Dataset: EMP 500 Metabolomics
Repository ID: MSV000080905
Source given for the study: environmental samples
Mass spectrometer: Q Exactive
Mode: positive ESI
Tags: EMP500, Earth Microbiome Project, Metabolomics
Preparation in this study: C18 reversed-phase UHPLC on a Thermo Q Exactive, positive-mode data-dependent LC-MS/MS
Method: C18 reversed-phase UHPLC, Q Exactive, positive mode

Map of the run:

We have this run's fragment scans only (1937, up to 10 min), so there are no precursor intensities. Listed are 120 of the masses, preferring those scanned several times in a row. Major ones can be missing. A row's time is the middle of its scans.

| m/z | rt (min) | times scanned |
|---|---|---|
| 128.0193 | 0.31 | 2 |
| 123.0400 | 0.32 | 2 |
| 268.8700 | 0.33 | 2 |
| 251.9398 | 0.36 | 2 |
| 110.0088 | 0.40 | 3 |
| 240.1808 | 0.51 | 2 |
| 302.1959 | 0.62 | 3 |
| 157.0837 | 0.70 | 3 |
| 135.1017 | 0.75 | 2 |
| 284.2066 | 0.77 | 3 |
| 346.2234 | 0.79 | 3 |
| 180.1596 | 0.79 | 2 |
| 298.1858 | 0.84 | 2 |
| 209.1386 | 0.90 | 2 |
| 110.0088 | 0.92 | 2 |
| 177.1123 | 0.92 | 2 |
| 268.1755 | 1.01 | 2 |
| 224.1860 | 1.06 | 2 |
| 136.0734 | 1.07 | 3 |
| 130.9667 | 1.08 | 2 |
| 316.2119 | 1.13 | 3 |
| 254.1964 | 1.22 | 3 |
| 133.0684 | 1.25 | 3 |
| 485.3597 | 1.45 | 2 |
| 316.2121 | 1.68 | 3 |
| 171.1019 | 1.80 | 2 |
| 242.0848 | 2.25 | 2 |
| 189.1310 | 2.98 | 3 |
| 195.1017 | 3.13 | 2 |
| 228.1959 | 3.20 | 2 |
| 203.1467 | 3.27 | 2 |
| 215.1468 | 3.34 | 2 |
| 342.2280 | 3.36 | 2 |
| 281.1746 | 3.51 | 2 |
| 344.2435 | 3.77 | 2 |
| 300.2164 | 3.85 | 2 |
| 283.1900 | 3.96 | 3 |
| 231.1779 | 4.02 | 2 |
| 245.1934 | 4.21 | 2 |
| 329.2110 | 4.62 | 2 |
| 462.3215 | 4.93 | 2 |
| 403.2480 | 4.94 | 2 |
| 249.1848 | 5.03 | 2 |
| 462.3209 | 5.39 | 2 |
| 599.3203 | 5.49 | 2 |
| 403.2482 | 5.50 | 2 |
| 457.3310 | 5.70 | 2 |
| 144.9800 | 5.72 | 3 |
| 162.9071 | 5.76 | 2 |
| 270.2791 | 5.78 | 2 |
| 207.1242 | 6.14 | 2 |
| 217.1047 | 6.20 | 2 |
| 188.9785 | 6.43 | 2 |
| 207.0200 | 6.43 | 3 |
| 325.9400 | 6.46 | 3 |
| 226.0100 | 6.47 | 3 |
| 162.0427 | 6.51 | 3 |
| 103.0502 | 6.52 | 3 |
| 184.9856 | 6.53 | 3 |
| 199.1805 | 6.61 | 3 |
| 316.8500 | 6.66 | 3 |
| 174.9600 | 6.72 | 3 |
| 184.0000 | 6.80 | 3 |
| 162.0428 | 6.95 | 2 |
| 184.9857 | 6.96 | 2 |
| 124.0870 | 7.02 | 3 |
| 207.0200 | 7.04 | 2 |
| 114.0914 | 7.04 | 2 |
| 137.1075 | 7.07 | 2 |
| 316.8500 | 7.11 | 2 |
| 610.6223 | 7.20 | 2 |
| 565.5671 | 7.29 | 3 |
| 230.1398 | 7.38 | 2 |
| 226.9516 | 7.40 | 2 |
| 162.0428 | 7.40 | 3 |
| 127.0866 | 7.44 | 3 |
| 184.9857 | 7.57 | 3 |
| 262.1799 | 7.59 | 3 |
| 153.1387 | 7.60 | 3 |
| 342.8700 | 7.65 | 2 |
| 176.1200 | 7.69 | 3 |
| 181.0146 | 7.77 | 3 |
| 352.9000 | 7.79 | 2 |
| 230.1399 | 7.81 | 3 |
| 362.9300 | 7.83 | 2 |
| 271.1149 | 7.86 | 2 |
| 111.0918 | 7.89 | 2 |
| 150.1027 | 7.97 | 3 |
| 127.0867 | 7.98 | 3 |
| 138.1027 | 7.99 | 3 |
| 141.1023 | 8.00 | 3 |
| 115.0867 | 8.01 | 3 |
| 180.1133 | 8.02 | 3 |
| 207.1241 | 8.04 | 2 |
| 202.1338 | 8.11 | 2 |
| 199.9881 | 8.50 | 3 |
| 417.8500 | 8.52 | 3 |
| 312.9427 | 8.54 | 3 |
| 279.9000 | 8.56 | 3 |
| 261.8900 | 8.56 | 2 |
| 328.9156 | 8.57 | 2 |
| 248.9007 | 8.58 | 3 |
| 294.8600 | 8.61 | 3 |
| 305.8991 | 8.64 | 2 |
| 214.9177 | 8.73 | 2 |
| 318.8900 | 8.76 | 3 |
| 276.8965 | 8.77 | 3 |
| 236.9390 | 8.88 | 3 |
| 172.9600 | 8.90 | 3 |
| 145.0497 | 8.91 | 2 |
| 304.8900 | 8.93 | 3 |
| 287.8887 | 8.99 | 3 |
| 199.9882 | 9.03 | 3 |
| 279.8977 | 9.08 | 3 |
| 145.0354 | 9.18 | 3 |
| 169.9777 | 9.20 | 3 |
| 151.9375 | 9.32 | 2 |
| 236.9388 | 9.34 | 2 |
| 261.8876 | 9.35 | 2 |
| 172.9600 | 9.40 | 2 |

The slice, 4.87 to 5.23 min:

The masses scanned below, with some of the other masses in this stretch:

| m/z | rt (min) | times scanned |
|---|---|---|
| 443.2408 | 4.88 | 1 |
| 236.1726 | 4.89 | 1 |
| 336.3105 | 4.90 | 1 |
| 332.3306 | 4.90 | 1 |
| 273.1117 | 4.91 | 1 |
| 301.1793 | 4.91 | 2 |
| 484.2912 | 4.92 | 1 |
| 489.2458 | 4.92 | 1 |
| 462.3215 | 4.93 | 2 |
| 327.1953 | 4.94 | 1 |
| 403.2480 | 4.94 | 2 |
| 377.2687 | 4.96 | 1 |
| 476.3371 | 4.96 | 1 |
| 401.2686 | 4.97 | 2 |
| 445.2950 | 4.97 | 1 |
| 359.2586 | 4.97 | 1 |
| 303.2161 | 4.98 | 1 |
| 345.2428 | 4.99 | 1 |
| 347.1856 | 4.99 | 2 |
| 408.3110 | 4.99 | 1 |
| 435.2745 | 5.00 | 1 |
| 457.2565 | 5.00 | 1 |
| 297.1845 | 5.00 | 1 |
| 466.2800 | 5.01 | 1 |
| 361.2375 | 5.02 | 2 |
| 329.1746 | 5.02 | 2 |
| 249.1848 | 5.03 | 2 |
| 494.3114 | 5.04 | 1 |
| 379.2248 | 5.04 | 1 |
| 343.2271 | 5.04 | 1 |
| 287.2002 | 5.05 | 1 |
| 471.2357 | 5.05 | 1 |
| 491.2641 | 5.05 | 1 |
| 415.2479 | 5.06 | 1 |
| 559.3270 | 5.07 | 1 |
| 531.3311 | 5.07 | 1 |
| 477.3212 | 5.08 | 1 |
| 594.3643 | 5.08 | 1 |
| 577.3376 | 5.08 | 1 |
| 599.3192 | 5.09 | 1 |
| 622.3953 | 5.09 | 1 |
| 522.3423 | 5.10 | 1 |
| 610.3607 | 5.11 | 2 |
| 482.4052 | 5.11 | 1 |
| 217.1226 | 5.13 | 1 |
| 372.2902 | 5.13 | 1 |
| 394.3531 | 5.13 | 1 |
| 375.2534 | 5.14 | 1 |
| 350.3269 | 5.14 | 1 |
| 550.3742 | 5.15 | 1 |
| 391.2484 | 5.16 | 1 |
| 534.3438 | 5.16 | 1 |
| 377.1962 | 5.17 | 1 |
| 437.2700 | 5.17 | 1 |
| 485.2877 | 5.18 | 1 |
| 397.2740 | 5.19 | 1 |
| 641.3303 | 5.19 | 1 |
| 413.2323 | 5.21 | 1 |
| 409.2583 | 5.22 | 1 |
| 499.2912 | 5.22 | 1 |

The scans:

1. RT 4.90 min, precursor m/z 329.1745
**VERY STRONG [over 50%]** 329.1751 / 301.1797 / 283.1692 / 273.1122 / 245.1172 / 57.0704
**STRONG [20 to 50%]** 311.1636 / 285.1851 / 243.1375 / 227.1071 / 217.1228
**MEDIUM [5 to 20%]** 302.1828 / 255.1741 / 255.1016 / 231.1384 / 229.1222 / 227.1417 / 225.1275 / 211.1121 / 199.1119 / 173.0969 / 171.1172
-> The ion is C20H25O4+. Confidence 1.00.
Peaks: 57.0704: C4H9+; 171.1172: C13H15+; 173.0969: C12H13O+; 199.1119: C14H15O+; 211.1121: C15H15O+; 217.1228: C14H17O2+; 225.1275: C16H17O+; 227.1071: C15H15O2+; 229.1222: C15H17O2+; 231.1384: C15H19O2+; 243.1375: C16H19O2+; 245.1172: C15H17O3+; 255.1016: C16H15O3+; 255.1741: C18H23O+; 273.1122: C16H17O4+; 283.1692: C19H23O2+; 285.1851: C19H25O2+; 301.1797: C19H25O3+; 311.1636: C20H23O3+; 329.1751: precursor

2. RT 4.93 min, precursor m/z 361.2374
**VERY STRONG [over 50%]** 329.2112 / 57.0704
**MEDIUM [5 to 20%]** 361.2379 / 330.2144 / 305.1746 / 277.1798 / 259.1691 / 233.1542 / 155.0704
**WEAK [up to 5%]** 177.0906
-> The ion is C22H33O4+. Confidence 1.00.
Peaks: 57.0704: C4H9+; 155.0704: C8H11O3+; 177.0906: C11H13O2+; 233.1542: C15H21O2+; 259.1691: C17H23O2+; 277.1798: C17H25O3+; 305.1746: C18H25O4+; 329.2112: C21H29O3+; 361.2379: precursor

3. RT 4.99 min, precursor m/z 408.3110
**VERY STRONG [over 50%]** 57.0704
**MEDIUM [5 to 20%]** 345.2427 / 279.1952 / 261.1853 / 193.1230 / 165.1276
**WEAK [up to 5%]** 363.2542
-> Likely formula C24H38O4 ([M+NH4]+, ion C24H42NO4+). Confidence 0.98.
Peaks: 57.0704: C4H9+; 165.1276: C11H17O+; 193.1230: C12H17O2+; 261.1853: C17H25O2+; 279.1952: C17H27O3+; 345.2427: C22H33O3+; 363.2542: C22H35O4+

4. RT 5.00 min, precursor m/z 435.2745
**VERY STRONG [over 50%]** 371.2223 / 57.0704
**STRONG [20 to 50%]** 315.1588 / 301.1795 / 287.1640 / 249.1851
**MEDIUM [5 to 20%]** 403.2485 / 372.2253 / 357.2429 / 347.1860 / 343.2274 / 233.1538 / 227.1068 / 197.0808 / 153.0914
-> Likely formula C25H38O6 ([M+H]+, ion C25H39O6+). Confidence 0.88.
Peaks: 57.0704: C4H9+; 153.0914: C9H13O2+; 197.0808: C10H13O4+; 227.1068: C15H15O2+; 233.1538: C15H21O2+; 249.1851: C16H25O2+; 287.1640: C18H23O3+; 301.1795: C19H25O3+; 343.2274: C22H31O3+; 347.1860: C20H27O5+; 357.2429: C23H33O3+; 371.2223: C23H31O4+; 403.2485: C24H35O5+

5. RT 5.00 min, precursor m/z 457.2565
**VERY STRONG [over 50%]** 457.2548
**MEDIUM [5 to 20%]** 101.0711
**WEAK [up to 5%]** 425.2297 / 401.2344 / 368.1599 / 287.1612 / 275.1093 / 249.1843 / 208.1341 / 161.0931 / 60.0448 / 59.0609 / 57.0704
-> Comes out with scan 4, and the two masses fit one molecule, C25H38O6, as [M+H]+ there and [M+Na]+ here. The ion is then C25H38NaO6+.

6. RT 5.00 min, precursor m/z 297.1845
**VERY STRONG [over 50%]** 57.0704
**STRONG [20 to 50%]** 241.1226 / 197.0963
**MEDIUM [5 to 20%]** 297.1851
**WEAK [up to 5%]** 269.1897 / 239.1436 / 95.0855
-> Ion formula probably C20H25O2+. Confidence 0.72.
Peaks: 57.0704: C4H9+; 95.0855: C7H11+; 197.0963: C14H13O+; 239.1436: C17H19O+; 241.1226: C16H17O2+; 269.1897: C19H25O+; 297.1851: precursor

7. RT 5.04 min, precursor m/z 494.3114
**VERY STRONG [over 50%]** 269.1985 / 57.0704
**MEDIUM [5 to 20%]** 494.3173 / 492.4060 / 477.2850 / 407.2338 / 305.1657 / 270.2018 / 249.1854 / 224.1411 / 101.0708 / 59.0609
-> Neutral losses: NH3 to 477.2850. By mass alone: 101.0708 C4H9N2O+, 59.0609 C2H7N2+, 57.0704 C4H9+. Candidate ion formulas, none certain: C28H40N5O3+ 0.14. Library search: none.

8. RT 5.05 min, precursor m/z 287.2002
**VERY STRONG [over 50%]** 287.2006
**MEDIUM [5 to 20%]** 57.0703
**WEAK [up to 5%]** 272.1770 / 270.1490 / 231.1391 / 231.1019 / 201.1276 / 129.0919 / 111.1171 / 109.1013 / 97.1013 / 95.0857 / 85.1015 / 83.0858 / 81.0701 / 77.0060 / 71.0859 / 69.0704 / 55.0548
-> Ion formula probably C19H27O2+. Confidence 0.56.
Peaks: 55.0548: C4H7+; 57.0703: C4H9+; 69.0704: C5H9+; 71.0859: C5H11+; 81.0701: C6H9+; 83.0858: C6H11+; 85.1015: C6H13+; 95.0857: C7H11+; 97.1013: C7H13+; 109.1013: C8H13+; 111.1171: C8H15+; 129.0919: C7H13O2+; 201.1276: C14H17O+; 231.1391: C15H19O2+; 272.1770: C18H24O2+•; 287.2006: precursor

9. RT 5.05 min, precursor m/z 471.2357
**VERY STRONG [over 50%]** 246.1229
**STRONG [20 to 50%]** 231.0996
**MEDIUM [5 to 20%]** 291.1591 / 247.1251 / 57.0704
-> Ion formula probably C25H36NaO7+. This ion alone may not settle the call. Confidence 0.79.
Peaks: 57.0704: C4H9+; 231.0996: C12H16NaO3+; 246.1229: C13H19NaO3+•; 291.1591: C17H23O4+

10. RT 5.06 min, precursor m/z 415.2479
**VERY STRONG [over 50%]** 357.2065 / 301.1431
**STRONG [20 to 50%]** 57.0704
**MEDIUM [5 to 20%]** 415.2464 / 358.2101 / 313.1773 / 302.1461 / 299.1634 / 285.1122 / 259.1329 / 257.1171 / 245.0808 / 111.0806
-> Ion formula probably C25H35O5+. Confidence 0.52.
Peaks: 57.0704: C4H9+; 111.0806: C7H11O+; 245.0808: C14H13O4+; 257.1171: C16H17O3+; 259.1329: C16H19O3+; 285.1122: C17H17O4+; 299.1634: C19H23O3+; 301.1431: C18H21O4+; 357.2065: C22H29O4+; 415.2464: precursor

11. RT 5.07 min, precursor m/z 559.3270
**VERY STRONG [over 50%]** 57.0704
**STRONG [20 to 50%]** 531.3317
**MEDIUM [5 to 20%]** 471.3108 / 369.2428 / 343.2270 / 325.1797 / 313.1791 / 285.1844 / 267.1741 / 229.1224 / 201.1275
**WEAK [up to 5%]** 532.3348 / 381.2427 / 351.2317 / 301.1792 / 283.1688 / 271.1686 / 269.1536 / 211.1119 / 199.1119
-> The ion is C32H47O8+. Confidence 0.97.
Peaks: 57.0704: C4H9+; 199.1119: C14H15O+; 201.1275: C14H17O+; 211.1119: C15H15O+; 229.1224: C15H17O2+; 267.1741: C19H23O+; 269.1536: C18H21O2+; 271.1686: C18H23O2+; 283.1688: C19H23O2+; 285.1844: C19H25O2+; 301.1792: C19H25O3+; 313.1791: C20H25O3+; 325.1797: C21H25O3+; 343.2270: C22H31O3+; 351.2317: C24H31O2+; 369.2428: C24H33O3+; 381.2427: C25H33O3+; 471.3108: C29H43O5+; 531.3317: C31H47O7+

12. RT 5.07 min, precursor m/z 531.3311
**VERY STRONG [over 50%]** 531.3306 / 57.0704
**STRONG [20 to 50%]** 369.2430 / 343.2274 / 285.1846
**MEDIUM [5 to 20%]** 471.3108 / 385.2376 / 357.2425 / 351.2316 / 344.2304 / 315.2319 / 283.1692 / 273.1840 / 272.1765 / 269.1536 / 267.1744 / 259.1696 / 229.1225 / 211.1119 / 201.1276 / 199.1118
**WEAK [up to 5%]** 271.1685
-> Neutral losses: C2H4O2 to 471.3108. Candidate ion formulas, none certain: C31H47O7+ 0.78. The first would be C31H46O7 as [M+H]+. If C31H47O7+: peaks explained: 471.3108 C29H43O5+, 385.2376 C24H33O4+, 369.2430 C24H33O3+, 357.2425 C23H33O3+, 351.2316 C24H31O2+, 343.2274 C22H31O3+, 315.2319 C21H31O2+, 285.1846 C19H25O2+, 283.1692 C19H23O2+, 273.1840 C18H25O2+, 271.1685 C18H23O2+, 269.1536 C18H21O2+, 267.1744 C19H23O+, 259.1696 C17H23O2+, 229.1225 C15H17O2+, 211.1119 C15H15O+, 201.1276 C14H17O+, 199.1118 C14H15O+, 57.0704 C4H9+. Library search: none.

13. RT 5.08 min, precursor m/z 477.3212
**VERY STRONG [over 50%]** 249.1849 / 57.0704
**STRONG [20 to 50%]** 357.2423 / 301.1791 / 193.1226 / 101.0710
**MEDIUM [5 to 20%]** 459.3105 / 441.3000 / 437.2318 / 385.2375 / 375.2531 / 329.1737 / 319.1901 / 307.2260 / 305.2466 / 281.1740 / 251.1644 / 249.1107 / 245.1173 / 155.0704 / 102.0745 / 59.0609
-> The ion is C28H45O6+. Confidence 0.90.
Peaks: 57.0704: C4H9+; 155.0704: C8H11O3+; 193.1226: C12H17O2+; 245.1173: C15H17O3+; 249.1849: C16H25O2+; 251.1644: C15H23O3+; 281.1740: C16H25O4+; 301.1791: C19H25O3+; 305.2466: C20H33O2+; 307.2260: C19H31O3+; 319.1901: C19H27O4+; 357.2423: C23H33O3+; 375.2531: C23H35O4+; 441.3000: C28H41O4+; 459.3105: C28H43O5+

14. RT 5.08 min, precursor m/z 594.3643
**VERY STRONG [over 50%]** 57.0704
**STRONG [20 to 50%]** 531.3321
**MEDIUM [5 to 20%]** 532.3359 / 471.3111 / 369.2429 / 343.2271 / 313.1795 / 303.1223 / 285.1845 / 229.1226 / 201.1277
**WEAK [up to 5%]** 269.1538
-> Likely formula C32H48O9 ([M+NH4]+, ion C32H52NO9+). Confidence 0.97.
Peaks: 57.0704: C4H9+; 201.1277: C14H17O+; 229.1226: C15H17O2+; 269.1538: C18H21O2+; 285.1845: C19H25O2+; 303.1223: C17H19O5+; 313.1795: C20H25O3+; 343.2271: C22H31O3+; 369.2429: C24H33O3+; 471.3111: C29H43O5+; 531.3321: C31H47O7+

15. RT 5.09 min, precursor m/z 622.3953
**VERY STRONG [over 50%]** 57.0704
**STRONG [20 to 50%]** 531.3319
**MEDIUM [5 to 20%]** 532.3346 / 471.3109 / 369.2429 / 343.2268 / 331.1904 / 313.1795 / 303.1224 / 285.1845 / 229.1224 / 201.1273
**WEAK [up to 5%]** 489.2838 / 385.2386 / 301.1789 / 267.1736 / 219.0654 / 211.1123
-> Likely formula C34H52O9 ([M+NH4]+, ion C34H56NO9+). Confidence 0.98.
Peaks: 57.0704: C4H9+; 201.1273: C14H17O+; 211.1123: C15H15O+; 219.0654: C12H11O4+; 229.1224: C15H17O2+; 267.1736: C19H23O+; 285.1845: C19H25O2+; 301.1789: C19H25O3+; 303.1224: C17H19O5+; 313.1795: C20H25O3+; 331.1904: C20H27O4+; 343.2268: C22H31O3+; 369.2429: C24H33O3+; 385.2386: C24H33O4+; 471.3109: C29H43O5+; 489.2838: C28H41O7+; 531.3319: C31H47O7+

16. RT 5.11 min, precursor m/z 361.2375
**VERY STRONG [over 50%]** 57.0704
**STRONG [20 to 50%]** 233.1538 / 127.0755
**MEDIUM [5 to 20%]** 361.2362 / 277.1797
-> The ion is C22H33O4+. Confidence 1.00.
Peaks: 57.0704: C4H9+; 127.0755: C7H11O2+; 233.1538: C15H21O2+; 277.1797: C17H25O3+; 361.2362: precursor

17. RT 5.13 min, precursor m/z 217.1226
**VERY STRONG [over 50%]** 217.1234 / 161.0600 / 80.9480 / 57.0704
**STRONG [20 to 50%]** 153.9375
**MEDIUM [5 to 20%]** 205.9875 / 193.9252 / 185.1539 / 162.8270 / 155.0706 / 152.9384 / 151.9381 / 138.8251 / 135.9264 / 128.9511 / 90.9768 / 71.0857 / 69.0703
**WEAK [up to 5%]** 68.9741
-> Ion formula probably C14H17O2+. Possibly formed in the source. Confidence 0.73.
Peaks: 57.0704: C4H9+; 69.0703: C5H9+; 71.0857: C5H11+; 161.0600: C10H9O2+; 217.1234: precursor

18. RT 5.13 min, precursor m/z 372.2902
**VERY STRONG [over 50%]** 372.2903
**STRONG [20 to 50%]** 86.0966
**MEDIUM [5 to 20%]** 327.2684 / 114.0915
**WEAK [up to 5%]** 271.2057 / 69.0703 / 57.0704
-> The ion is C24H38NO2+. Confidence 0.99.
Peaks: 57.0704: C4H9+; 69.0703: C5H9+; 86.0966: C5H12N+; 114.0915: C6H12NO+; 271.2057: C19H27O+; 327.2684: C23H35O+; 372.2903: precursor

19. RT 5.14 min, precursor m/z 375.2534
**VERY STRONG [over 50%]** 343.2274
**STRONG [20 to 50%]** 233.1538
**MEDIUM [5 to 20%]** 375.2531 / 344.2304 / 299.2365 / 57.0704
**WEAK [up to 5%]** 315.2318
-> Likely formula C23H34O4 ([M+H]+, ion C23H35O4+). Confidence 0.97. Class: Organooxygen compounds.
Possible structures for C23H34O4 [M+H]+ (probability): COC(=O)C1CCCCC1C(=O)c1cc(C(C)(C)C)c(O)c(C(C)(C)C)c1 (in silico): 0.10; other: 0.90
Peaks: 57.0704: C4H9+; 233.1538: C15H21O2+; 299.2365: C21H31O+; 315.2318: C21H31O2+; 343.2274: C22H31O3+; 375.2531: precursor

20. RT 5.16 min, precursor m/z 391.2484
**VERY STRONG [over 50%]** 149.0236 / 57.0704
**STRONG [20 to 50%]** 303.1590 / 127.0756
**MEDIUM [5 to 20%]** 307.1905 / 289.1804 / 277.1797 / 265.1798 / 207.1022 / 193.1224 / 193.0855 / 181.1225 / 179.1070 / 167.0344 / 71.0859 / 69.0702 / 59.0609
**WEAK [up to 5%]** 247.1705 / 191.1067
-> Likely formula C23H34O5 ([M+H]+, ion C23H35O5+). Confidence 0.85.
Peaks: 57.0704: C4H9+; 69.0702: C5H9+; 71.0859: C5H11+; 127.0756: C7H11O2+; 149.0236: C8H5O3+; 167.0344: C8H7O4+; 179.1070: C11H15O2+; 181.1225: C11H17O2+; 191.1067: C12H15O2+; 193.0855: C11H13O3+; 193.1224: C12H17O2+; 207.1022: C12H15O3+; 247.1705: C16H23O2+; 265.1798: C16H25O3+; 277.1797: C17H25O3+; 289.1804: C18H25O3+; 303.1590: C18H23O4+; 307.1905: C18H27O4+

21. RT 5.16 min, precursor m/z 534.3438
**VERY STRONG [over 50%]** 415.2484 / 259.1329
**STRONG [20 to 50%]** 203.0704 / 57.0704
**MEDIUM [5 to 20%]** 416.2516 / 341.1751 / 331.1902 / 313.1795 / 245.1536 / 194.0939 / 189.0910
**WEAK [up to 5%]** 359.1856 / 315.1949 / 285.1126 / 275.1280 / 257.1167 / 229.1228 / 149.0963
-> Likely formula C30H44O7 ([M+NH4]+, ion C30H48NO7+). Confidence 0.97.
Peaks: 57.0704: C4H9+; 149.0963: C10H13O+; 189.0910: C12H13O2+; 203.0704: C12H11O3+; 229.1228: C15H17O2+; 245.1536: C16H21O2+; 257.1167: C16H17O3+; 259.1329: C16H19O3+; 275.1280: C16H19O4+; 285.1126: C17H17O4+; 313.1795: C20H25O3+; 315.1949: C20H27O3+; 331.1902: C20H27O4+; 359.1856: C21H27O5+; 415.2484: C25H35O5+

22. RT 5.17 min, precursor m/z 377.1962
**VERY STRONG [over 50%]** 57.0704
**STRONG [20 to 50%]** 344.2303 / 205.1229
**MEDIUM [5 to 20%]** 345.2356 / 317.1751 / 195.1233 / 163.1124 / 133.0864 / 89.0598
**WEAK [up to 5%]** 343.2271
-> Ion formula probably C21H29O6+. Confidence 0.57.
Peaks: 57.0704: C4H9+; 163.1124: C11H15O+; 195.1233: C8H19O5+; 205.1229: C13H17O2+; 317.1751: C19H25O4+

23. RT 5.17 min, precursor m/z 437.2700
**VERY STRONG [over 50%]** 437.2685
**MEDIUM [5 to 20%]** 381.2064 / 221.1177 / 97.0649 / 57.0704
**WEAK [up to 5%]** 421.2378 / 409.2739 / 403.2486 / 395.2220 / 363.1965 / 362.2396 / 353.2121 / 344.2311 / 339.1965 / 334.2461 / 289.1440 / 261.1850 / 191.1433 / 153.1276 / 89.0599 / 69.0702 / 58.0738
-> Ion formula probably C28H37O4+. A better scan would help confirm this. Confidence 0.58.
Possible structures for C28H36O4 [M+H]+ (probability): Azadirone, CC(=O)OC1CC2C(C)(C)C(=O)C=CC2(C)C2CCC3(C)C(=CCC3c3ccoc3)C12C: 0.15; other: 0.85
Peaks: 57.0704: C4H9+; 69.0702: C5H9+; 97.0649: C6H9O+; 153.1276: C10H17O+; 191.1433: C13H19O+; 221.1177: C13H17O3+; 261.1850: C17H25O2+; 289.1440: C17H21O4+; 339.1965: C22H27O3+; 353.2121: C23H29O3+; 363.1965: C24H27O3+; 381.2064: C24H29O4+; 395.2220: C25H31O4+; 409.2739: C27H37O3+; 421.2378: C27H33O4+; 437.2685: precursor

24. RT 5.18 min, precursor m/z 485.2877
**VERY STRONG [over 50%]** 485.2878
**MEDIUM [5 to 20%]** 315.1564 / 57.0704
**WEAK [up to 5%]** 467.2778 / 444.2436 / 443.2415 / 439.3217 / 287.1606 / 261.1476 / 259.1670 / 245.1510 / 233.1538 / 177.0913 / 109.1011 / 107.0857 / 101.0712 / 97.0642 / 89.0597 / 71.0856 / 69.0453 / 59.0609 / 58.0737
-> Ion formula probably C27H42NaO6+. This ion alone may not settle the call. Confidence 0.76.
Peaks: 57.0704: C4H9+; 71.0856: C5H11+; 97.0642: C6H9O+; 107.0857: C8H11+; 109.1011: C8H13+; 177.0913: C11H13O2+; 233.1538: C15H21O2+; 245.1510: C14H22NaO2+; 259.1670: C15H24NaO2+; 287.1606: C16H24NaO3+; 315.1564: C17H24NaO4+; 443.2415: C24H36NaO6+; 467.2778: C27H40NaO5+; 485.2878: precursor

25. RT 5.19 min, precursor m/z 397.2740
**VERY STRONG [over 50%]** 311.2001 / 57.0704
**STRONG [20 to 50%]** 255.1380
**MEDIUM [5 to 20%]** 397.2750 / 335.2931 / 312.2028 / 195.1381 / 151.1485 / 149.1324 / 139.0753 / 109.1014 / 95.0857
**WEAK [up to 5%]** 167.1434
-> The ion is C26H37O3+. Confidence 0.96.
Peaks: 57.0704: C4H9+; 95.0857: C7H11+; 109.1014: C8H13+; 139.0753: C8H11O2+; 149.1324: C11H17+; 151.1485: C11H19+; 167.1434: C11H19O+; 195.1381: C12H19O2+; 255.1380: C17H19O2+; 311.2001: C21H27O2+; 397.2750: precursor

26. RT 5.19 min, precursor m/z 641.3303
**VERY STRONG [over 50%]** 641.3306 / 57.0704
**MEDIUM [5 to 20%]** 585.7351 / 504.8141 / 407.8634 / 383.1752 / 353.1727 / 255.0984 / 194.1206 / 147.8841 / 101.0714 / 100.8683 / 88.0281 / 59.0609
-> By mass alone: 101.0714 C4H9N2O+, 59.0609 C2H7N2+, 57.0704 C4H9+. No confident formula. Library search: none.

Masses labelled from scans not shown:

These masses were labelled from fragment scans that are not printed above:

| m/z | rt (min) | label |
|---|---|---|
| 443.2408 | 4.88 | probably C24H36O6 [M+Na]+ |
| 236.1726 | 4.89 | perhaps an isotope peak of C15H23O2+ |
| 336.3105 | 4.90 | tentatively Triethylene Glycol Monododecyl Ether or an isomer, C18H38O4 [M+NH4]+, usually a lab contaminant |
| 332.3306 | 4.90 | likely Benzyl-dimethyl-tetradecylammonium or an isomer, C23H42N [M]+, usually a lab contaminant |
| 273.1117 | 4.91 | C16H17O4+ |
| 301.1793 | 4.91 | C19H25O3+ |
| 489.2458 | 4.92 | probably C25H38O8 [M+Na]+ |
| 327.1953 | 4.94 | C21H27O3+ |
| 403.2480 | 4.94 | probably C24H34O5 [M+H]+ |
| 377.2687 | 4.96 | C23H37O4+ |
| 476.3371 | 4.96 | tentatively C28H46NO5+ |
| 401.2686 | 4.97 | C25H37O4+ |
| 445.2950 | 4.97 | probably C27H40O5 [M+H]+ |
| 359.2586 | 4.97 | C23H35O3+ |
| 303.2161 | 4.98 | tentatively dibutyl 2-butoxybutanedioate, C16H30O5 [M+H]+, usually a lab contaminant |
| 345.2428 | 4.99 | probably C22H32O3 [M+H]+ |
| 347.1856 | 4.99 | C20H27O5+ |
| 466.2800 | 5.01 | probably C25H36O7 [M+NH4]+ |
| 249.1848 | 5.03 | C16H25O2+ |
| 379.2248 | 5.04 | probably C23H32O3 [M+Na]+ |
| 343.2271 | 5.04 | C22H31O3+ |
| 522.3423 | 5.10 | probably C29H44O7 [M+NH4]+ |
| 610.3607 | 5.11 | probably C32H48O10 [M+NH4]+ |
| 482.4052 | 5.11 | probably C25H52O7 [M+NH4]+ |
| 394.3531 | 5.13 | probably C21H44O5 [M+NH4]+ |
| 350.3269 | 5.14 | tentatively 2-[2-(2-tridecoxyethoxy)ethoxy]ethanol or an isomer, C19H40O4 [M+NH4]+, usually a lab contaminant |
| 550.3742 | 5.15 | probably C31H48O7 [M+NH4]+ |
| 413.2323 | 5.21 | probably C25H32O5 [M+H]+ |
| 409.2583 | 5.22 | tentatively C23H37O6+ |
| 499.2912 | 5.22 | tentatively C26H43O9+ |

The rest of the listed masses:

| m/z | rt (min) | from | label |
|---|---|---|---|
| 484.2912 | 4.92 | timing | probably [M+NH4]+ of the molecule that gives 489.2458 (C25H38O8) |
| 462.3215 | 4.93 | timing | probably [M+NH4]+ of the molecule that gives 445.2950 (C27H40O5) |
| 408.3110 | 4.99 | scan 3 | probably C24H38O4 [M+NH4]+ |
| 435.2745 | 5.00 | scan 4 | probably C25H38O6 [M+H]+ |
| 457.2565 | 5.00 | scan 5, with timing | probably [M+Na]+ of the molecule that gives 435.2745 (C25H38O6) |
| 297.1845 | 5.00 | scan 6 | tentatively C20H25O2+ |
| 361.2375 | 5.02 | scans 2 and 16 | C22H33O4+ |
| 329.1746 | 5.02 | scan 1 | C20H25O4+ |
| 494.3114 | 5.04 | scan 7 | unassigned |
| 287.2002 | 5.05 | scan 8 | tentatively C19H27O2+ |
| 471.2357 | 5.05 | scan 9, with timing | probably [M+Na]+ of the molecule that gives 466.2800 (C25H36O7) |
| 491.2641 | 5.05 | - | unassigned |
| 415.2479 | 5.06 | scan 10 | tentatively C25H35O5+ |
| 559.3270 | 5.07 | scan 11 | C32H47O8+ |
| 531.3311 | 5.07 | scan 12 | unassigned |
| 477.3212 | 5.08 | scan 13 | C28H45O6+ |
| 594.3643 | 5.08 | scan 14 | probably C32H48O9 [M+NH4]+ |
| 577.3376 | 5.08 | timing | probably [M+H]+ of the molecule that gives 594.3643 (C32H48O9) |
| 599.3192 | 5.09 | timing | probably [M+Na]+ of the molecule that gives 594.3643 (C32H48O9) |
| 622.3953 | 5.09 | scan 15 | probably C34H52O9 [M+NH4]+ |
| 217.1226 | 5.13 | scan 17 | tentatively C14H17O2+ |
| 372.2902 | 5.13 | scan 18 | C24H38NO2+ |
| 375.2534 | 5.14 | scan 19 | probably C23H34O4 [M+H]+ |
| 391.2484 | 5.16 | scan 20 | probably C23H34O5 [M+H]+ |
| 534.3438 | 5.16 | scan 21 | probably C30H44O7 [M+NH4]+ |
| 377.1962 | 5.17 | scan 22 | tentatively C21H29O6+ |
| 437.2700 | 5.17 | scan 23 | tentatively C28H37O4+ |
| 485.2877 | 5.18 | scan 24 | tentatively C27H42NaO6+ |
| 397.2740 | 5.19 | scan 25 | C26H37O3+ |
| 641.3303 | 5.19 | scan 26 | unassigned |

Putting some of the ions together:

- At 4.92 min, 2 masses probably come from one molecule, C25H38O8: 489.2458 [M+Na]+ and 484.2912 [M+NH4]+.
- At 4.97 min, 2 masses probably come from one molecule, C27H40O5: 445.2950 [M+H]+ and 462.3215 [M+NH4]+.
- At 5.00 min, 2 masses probably come from one molecule, C25H38O6: 435.2745 [M+H]+ and 457.2565 [M+Na]+.
- At 5.01 min, 2 masses probably come from one molecule, C25H36O7: 466.2800 [M+NH4]+ and 471.2357 [M+Na]+.
- At 5.08 min, 3 masses probably come from one molecule, C32H48O9: 594.3643 [M+NH4]+, 577.3376 [M+H]+ and 599.3192 [M+Na]+.